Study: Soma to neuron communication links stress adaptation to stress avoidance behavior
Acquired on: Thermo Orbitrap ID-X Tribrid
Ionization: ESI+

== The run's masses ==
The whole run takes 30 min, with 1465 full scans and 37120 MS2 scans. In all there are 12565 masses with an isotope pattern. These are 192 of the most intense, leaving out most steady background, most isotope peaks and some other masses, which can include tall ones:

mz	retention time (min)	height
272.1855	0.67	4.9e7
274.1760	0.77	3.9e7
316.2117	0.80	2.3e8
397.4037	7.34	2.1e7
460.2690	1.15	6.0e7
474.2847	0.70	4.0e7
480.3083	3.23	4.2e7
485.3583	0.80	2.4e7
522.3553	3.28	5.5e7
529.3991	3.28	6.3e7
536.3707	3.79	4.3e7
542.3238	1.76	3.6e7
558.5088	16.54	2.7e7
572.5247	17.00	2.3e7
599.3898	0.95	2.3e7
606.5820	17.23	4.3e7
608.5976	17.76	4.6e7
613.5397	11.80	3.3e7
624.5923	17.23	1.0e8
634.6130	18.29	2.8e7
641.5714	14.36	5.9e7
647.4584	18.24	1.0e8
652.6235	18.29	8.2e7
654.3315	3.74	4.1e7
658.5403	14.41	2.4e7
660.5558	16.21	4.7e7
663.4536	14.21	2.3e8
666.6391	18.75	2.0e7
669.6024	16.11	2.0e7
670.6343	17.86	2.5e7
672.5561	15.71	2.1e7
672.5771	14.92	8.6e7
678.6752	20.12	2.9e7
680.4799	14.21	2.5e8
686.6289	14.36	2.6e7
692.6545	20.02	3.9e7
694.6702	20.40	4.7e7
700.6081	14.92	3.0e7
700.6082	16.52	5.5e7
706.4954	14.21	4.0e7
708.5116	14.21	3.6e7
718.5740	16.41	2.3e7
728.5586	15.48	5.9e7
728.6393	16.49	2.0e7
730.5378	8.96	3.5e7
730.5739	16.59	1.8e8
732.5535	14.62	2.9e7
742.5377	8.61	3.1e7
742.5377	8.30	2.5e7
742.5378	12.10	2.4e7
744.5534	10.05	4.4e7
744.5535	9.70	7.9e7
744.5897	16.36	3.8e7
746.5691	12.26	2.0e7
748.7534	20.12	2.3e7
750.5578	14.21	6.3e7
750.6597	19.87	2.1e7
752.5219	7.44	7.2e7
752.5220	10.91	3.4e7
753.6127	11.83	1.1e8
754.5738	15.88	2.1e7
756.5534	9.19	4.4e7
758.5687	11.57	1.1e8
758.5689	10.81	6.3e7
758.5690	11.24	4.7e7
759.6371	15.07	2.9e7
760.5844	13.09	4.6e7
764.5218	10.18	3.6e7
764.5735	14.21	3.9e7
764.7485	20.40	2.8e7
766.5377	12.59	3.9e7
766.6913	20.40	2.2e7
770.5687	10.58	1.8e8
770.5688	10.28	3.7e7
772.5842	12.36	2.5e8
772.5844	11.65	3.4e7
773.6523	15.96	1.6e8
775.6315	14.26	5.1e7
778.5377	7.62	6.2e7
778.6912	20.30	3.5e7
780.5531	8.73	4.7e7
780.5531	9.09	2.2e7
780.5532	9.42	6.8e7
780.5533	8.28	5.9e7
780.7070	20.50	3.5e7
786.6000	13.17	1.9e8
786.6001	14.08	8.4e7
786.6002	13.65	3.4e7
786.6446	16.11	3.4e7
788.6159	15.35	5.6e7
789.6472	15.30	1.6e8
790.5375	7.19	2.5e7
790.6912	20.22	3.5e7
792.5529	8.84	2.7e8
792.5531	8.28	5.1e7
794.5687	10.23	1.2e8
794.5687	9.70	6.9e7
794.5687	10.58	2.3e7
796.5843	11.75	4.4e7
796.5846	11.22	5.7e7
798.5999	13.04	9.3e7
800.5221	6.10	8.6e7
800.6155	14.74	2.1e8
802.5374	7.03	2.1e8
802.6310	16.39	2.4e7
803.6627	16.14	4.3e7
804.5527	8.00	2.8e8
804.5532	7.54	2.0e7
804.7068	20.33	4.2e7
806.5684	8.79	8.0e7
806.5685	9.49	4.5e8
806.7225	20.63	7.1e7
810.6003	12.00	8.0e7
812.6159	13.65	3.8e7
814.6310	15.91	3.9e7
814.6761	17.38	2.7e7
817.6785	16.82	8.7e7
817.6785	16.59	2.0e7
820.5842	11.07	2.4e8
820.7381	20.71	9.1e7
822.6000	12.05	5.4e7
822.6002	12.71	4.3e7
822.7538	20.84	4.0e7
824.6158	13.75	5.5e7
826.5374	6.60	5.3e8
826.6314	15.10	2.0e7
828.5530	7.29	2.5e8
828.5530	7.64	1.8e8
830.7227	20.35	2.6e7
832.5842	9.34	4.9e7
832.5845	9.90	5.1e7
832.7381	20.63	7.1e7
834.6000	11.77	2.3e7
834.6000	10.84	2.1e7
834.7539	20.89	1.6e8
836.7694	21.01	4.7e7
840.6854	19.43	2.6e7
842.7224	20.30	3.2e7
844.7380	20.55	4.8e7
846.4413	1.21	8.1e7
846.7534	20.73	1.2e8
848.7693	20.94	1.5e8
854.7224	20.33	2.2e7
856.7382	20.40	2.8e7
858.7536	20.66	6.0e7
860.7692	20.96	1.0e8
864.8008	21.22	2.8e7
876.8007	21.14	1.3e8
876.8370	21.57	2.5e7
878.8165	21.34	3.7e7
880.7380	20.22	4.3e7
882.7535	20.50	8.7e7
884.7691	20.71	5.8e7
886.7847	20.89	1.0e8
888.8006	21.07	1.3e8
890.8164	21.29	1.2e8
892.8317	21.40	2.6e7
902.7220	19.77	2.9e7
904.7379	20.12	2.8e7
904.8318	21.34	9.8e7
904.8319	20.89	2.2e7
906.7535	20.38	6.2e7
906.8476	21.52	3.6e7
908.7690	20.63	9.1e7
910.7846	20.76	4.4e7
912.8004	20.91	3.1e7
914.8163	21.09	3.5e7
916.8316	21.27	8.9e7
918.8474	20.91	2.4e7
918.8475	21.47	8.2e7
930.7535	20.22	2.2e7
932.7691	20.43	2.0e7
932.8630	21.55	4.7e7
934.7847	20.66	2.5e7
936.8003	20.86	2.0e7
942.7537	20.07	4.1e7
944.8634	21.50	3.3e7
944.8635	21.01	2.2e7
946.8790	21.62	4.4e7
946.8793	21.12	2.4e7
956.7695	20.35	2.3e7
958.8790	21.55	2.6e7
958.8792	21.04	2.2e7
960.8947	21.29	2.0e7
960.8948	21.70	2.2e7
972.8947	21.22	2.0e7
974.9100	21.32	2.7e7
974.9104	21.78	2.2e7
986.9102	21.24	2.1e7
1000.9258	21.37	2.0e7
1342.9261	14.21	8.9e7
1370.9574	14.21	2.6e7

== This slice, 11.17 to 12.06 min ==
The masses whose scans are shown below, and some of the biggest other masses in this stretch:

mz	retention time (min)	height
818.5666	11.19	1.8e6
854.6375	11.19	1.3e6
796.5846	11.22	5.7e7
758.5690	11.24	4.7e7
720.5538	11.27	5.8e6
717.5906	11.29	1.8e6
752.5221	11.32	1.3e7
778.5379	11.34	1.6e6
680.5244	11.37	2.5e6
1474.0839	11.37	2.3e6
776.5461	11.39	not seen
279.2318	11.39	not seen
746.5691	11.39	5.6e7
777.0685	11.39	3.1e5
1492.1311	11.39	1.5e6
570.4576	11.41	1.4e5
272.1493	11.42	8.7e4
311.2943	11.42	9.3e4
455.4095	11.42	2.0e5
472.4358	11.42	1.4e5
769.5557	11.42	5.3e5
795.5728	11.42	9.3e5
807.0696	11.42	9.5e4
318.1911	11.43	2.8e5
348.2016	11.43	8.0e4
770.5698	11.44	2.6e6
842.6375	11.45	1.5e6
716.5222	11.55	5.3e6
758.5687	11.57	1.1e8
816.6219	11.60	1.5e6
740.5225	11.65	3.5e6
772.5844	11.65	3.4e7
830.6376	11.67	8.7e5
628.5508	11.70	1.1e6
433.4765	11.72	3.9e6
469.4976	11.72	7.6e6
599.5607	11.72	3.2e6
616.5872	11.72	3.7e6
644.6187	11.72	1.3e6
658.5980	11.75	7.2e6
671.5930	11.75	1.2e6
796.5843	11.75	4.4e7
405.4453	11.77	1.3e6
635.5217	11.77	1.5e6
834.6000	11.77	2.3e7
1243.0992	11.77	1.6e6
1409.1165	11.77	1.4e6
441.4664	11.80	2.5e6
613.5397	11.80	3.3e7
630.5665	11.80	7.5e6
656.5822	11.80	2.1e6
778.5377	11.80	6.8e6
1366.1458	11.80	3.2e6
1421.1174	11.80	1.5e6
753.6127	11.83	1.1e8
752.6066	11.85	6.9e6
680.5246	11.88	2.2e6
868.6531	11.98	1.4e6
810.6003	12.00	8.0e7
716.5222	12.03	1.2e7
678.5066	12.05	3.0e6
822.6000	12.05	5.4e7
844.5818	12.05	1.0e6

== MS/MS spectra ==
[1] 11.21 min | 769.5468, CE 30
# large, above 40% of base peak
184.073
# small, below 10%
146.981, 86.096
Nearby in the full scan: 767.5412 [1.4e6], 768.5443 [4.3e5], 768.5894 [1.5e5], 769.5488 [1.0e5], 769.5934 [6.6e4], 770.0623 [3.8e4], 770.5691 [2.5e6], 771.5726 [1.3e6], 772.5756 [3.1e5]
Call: Ion C42H78N2O8P+, likely [M+NH4]+ of C42H74NO8P; structure open. Estimated probability 0.72. The spectrum may be mixed.
Annotated peaks:
- m/z 184.073 C5H15NO4P+

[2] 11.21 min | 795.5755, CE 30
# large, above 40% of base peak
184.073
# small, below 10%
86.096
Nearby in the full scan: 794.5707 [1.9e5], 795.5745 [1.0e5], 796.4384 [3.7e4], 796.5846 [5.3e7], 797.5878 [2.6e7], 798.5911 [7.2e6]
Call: Tentatively PE-NMe2(20:4(5Z,8Z,11Z,14Z)/18:1(11Z)), CCCCCC=CCC=CCC=CCC=CCCCC(=O)OCC(COP(=O)(O)OCCN(C)C)OC(=O)CCCCCCCCCC=CCCCCCC or a related isomer (C45H80NO8P, [M+H]+). The selected precursor is its M+1 isotope peak. Estimated probability 0.50.

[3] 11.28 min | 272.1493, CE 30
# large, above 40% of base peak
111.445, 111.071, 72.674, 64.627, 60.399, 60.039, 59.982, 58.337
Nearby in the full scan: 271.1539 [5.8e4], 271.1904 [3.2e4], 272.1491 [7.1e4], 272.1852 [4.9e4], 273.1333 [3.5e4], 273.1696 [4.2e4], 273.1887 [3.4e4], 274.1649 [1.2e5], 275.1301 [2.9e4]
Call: Tentative composition C13H22NO5+. This scan alone may not settle the call. Much of the strong signal is not assigned to this ion.

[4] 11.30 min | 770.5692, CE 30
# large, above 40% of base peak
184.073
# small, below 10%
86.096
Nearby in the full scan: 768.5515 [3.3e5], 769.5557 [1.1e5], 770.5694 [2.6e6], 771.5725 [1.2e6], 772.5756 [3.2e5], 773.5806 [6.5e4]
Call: Ion C43H81NO8P+, likely [M+H]+ of C43H80NO8P; structure open. Estimated probability 0.98. Class: Glycerophospholipids.
Annotated peaks:
- m/z 184.073 C5H15NO4P+

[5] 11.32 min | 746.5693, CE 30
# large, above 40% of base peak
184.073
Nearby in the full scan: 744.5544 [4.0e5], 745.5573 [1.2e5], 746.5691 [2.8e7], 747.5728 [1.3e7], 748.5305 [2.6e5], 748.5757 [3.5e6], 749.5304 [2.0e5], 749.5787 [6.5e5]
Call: Ion C41H81NO8P+, likely [M+H]+ of C41H80NO8P; structure open. Estimated probability 0.94.
Annotated peaks:
- m/z 184.073 C5H15NO4P+

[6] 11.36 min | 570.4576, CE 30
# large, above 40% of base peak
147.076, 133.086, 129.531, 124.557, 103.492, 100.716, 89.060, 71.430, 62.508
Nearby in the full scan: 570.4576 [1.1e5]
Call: Tentative composition C29H64NO9+. Much of the strong signal is not assigned to this ion.

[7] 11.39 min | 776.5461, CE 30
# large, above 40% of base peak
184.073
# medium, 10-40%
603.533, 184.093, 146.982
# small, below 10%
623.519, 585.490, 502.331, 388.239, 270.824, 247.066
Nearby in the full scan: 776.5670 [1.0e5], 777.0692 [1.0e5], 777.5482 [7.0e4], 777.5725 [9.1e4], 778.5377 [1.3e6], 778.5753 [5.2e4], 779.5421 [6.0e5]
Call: Tentative composition C41H79NO10P+. This scan alone may not settle the call. Estimated probability 0.55.
Annotated peaks:
- m/z 184.073 C5H15NO4P+
- m/z 603.533 C39H71O4+ loss of C2H8NO6P

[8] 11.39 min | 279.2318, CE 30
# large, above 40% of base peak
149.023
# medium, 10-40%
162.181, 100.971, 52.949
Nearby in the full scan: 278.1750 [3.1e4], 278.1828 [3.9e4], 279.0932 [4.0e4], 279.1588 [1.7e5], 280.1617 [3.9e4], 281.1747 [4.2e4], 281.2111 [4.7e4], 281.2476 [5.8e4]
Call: Tentative composition C18H31O2+. Much of the strong signal is not assigned to this ion.

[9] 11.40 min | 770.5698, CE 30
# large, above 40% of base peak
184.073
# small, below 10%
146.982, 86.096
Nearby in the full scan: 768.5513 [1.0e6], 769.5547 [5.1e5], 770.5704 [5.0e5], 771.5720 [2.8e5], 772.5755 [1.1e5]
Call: Ion C43H81NO8P+, likely [M+H]+ of C43H80NO8P; structure open. Estimated probability 0.97.
Annotated peaks:
- m/z 184.073 C5H15NO4P+

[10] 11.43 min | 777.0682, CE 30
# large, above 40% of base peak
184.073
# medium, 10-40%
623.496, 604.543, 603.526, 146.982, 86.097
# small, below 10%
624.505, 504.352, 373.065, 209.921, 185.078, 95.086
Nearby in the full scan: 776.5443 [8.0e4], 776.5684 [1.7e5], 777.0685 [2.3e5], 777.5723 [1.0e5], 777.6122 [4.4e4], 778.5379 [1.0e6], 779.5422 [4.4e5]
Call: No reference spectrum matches. No confident formula. Low-mass fragments fit 95.086 C7H11+, 86.097 C5H12N+. The spectrum may be mixed.

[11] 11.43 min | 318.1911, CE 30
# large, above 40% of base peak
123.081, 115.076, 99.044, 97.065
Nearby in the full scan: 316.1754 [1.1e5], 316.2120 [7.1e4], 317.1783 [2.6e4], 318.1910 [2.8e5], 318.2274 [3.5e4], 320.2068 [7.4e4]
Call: The ion is C15H28NO6+. Estimated probability 0.93.
Annotated peaks:
- m/z 97.065 C6H9O+
- m/z 99.044 C5H7O2+
- m/z 115.076 C6H11O2+
- m/z 123.081 C8H11O+ loss of C7H17NO5

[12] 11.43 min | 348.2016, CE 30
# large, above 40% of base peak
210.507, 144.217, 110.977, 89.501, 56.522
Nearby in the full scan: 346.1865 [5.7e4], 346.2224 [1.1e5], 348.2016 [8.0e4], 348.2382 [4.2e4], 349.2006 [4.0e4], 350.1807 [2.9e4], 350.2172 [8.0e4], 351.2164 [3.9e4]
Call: Tentative composition C16H30NO7+. This ion alone may not settle the call. Much of the strong signal is not assigned to this ion.

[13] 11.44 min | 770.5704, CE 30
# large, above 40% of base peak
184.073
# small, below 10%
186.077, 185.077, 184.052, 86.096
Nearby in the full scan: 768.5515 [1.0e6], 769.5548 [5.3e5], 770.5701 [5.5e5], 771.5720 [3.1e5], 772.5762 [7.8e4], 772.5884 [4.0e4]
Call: The ion is C43H81NO8P+. Estimated probability 1.00.
Annotated peaks:
- m/z 184.073 C5H15NO4P+

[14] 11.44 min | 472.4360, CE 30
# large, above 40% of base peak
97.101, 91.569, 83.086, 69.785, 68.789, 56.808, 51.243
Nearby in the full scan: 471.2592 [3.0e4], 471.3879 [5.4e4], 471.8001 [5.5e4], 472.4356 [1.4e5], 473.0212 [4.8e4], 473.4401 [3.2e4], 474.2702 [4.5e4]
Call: Tentative composition C28H58NO4+. This ion alone may not settle the call. Much of the strong signal is not assigned to this ion.

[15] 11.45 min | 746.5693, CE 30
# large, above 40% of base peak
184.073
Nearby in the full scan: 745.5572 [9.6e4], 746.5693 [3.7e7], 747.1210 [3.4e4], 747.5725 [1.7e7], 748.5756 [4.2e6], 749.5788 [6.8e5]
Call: Ion C41H81NO8P+, likely [M+H]+ of C41H80NO8P; structure open. Estimated probability 0.97. Class: Glycerophospholipids.
Annotated peaks:
- m/z 184.073 C5H15NO4P+

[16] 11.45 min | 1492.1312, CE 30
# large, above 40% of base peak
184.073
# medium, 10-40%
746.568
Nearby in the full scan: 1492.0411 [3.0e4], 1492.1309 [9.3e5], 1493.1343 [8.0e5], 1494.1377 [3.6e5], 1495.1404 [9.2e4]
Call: Appears at about the same time as scan 5, and the two masses fit one molecule, C41H80NO8P, as [M+H]+ there and [2M+H]+ here. Probably PC 33:1, C41H80NO8P, as [2M+H]+. This ion alone may not settle the call. Estimated probability 0.88.
Annotated peaks:
- m/z 184.073 C5H15NO4P+

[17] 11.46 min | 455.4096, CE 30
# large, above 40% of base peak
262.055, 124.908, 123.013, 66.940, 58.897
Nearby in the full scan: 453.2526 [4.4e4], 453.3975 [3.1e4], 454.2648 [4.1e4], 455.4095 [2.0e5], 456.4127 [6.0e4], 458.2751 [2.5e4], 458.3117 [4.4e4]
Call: Tentative composition C28H55O4+. This scan alone may not settle the call. Much of the strong signal is not assigned to this ion.

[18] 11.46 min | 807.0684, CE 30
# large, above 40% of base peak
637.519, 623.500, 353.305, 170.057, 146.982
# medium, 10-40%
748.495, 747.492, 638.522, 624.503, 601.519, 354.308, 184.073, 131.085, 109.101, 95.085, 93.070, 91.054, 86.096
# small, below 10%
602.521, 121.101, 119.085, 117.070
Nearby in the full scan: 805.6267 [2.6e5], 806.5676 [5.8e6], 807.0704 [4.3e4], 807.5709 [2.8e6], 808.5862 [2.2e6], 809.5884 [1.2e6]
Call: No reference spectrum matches. No confident formula. Low-mass fragments fit 131.085 C10H11+, 121.101 C9H13+, 119.085 C9H11+, 117.070 C9H9+, 109.101 C8H13+, 95.085 C7H11+, 93.070 C7H9+, 91.054 C7H7+, 86.096 C5H12N+. The spectrum may be mixed.

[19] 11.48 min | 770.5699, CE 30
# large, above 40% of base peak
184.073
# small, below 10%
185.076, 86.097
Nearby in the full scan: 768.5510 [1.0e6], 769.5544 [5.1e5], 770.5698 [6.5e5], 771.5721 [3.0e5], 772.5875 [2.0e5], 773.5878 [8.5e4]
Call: The ion is C43H81NO8P+. Estimated probability 1.00.
Annotated peaks:
- m/z 184.073 C5H15NO4P+

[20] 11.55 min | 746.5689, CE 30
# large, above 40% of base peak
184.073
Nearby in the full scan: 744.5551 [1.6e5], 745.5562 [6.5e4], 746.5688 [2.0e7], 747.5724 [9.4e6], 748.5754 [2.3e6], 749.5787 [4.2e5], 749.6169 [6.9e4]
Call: Appears at about the same time as scan 16, and together they fit one molecule, C41H80NO8P, as [2M+H]+ there and [M+H]+ here. Lipid PC 33:1 (C41H80NO8P, [M+H]+); chains and positions are not fixed. Estimated probability 0.97.
Annotated peaks:
- m/z 184.073 C5H15NO4P+

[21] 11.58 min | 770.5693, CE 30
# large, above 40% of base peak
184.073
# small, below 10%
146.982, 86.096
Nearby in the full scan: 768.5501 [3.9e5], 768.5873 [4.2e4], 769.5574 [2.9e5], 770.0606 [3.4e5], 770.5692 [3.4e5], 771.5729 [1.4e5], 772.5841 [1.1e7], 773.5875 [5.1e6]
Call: Ion C43H81NO8P+, likely [M+H]+ of C43H80NO8P; structure open. Estimated probability 0.96.
Annotated peaks:
- m/z 86.096 C5H12N+
- m/z 184.073 C5H15NO4P+

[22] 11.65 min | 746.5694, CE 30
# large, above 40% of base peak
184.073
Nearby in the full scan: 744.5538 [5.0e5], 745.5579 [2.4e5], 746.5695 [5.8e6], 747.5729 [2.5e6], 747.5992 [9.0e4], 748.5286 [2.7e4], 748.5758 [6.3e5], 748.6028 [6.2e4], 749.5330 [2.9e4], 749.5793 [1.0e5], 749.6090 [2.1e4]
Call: This mass peaks at the same time as that of scan 16, and together they fit one molecule, C41H80NO8P, as [2M+H]+ there and [M+H]+ here. So this ion is probably C41H81NO8P+.
Annotated peaks:
- m/z 184.073 C5H15NO4P+

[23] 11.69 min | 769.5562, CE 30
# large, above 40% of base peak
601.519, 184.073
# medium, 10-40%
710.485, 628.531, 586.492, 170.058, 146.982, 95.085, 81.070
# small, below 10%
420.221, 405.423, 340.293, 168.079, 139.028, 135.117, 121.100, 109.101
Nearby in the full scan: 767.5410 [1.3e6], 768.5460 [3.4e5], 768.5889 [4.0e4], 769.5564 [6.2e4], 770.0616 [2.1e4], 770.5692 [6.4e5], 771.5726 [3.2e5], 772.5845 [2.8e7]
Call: Tentative composition C41H80NNaO8P+. The selected precursor is its M+1 isotope peak. Estimated probability 0.70.

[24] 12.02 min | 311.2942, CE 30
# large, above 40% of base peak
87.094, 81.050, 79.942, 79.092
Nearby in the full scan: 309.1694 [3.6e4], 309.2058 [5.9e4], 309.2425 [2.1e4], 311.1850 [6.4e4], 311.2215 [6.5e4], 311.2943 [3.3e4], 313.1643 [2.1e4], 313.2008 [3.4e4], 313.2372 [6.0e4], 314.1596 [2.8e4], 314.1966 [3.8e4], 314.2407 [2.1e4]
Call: Tentative composition C20H39O2+. Much of the strong signal is not assigned to this ion. The spectrum may be mixed.

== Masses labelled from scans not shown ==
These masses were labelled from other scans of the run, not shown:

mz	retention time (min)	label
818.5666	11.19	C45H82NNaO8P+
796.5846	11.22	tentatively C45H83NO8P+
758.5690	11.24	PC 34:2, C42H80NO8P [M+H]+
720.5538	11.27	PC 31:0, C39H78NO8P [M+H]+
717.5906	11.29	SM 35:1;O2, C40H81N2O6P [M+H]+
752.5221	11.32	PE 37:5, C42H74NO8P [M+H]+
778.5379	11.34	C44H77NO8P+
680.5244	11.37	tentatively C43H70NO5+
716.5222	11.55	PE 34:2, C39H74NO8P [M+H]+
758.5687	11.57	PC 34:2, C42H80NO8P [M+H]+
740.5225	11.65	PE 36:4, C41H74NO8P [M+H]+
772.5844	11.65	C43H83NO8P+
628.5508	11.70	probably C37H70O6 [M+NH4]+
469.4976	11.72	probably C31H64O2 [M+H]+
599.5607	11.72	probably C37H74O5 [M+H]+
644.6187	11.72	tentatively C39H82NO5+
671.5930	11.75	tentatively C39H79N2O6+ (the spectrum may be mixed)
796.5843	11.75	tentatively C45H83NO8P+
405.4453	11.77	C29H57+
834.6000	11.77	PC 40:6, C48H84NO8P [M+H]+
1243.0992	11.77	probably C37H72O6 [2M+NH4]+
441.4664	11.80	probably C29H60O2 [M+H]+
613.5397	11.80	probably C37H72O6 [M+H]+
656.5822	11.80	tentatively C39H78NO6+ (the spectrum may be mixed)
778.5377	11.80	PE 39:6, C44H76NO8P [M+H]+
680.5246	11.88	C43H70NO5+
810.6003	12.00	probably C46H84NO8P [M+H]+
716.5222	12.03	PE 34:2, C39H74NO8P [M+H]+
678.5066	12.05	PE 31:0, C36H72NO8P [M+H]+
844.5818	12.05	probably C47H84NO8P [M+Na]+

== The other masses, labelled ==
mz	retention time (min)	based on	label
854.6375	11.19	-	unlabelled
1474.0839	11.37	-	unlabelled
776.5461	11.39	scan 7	tentatively C41H79NO10P+ (not in the survey scan, so doubtful)
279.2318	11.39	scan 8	tentatively C18H31O2+ (the spectrum may be mixed) (not in the survey scan, so doubtful)
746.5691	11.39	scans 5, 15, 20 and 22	PC 33:1, C41H80NO8P [M+H]+
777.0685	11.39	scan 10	unlabelled
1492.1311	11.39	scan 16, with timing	probably [2M+H]+ of the molecule that gives 746.5691 (PC 33:1)
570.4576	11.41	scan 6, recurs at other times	tentatively C29H64NO9+ (the spectrum may be mixed) (perhaps background, or a peak's tail)
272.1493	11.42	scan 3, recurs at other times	tentatively C13H22NO5+ (the spectrum may be mixed) (perhaps background, or a peak's tail)
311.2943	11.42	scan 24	tentatively C20H39O2+ (the spectrum may be mixed)
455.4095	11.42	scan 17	tentatively C28H55O4+ (the spectrum may be mixed)
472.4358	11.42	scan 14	tentatively C28H58NO4+ (the spectrum may be mixed)
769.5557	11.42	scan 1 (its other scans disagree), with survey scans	probably an isotope peak of 768.5512, and not the ion that its scan alone suggests
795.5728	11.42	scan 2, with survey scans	probably an isotope peak of 794.5691
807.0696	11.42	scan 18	unlabelled
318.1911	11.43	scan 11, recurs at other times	C15H28NO6+ (perhaps background, or a peak's tail)
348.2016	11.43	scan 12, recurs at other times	tentatively C16H30NO7+ (the spectrum may be mixed) (perhaps background, or a peak's tail)
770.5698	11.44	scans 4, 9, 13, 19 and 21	probably C43H80NO8P [M+H]+
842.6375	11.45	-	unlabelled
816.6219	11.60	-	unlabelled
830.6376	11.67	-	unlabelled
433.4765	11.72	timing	probably [M+H-2H2O]+ of the molecule that gives 469.4976 (C31H64O2)
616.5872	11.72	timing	probably [M+NH4]+ of the molecule that gives 599.5607 (C37H74O5)
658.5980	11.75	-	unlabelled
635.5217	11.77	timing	probably [M+Na]+ of the molecule that gives 613.5397 (C37H72O6)
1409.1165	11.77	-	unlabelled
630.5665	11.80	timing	probably [M+NH4]+ of the molecule that gives 613.5397 (C37H72O6)
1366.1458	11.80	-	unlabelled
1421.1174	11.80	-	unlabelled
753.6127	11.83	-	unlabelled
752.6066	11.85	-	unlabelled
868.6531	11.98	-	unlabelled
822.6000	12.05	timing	probably [M+H]+ of the molecule that gives 844.5818 (C47H84NO8P)

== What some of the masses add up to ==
- At 11.39 min, 2 masses probably come from one molecule, PC 33:1 (C41H80NO8P): 746.5691 [M+H]+ and 1492.1311 [2M+H]+.
- At 11.72 min, 2 masses probably come from one molecule, C31H64O2: 469.4976 [M+H]+ and 433.4765 [M+H-2H2O]+.
- At 11.72 min, 2 masses probably come from one molecule, C37H74O5: 599.5607 [M+H]+ and 616.5872 [M+NH4]+.
- At 11.80 min, 3 masses probably come from one molecule, C37H72O6: 613.5397 [M+H]+, 635.5217 [M+Na]+ and 630.5665 [M+NH4]+.
- At 12.05 min, 2 masses probably come from one molecule, C47H84NO8P: 844.5818 [M+Na]+ and 822.6000 [M+H]+.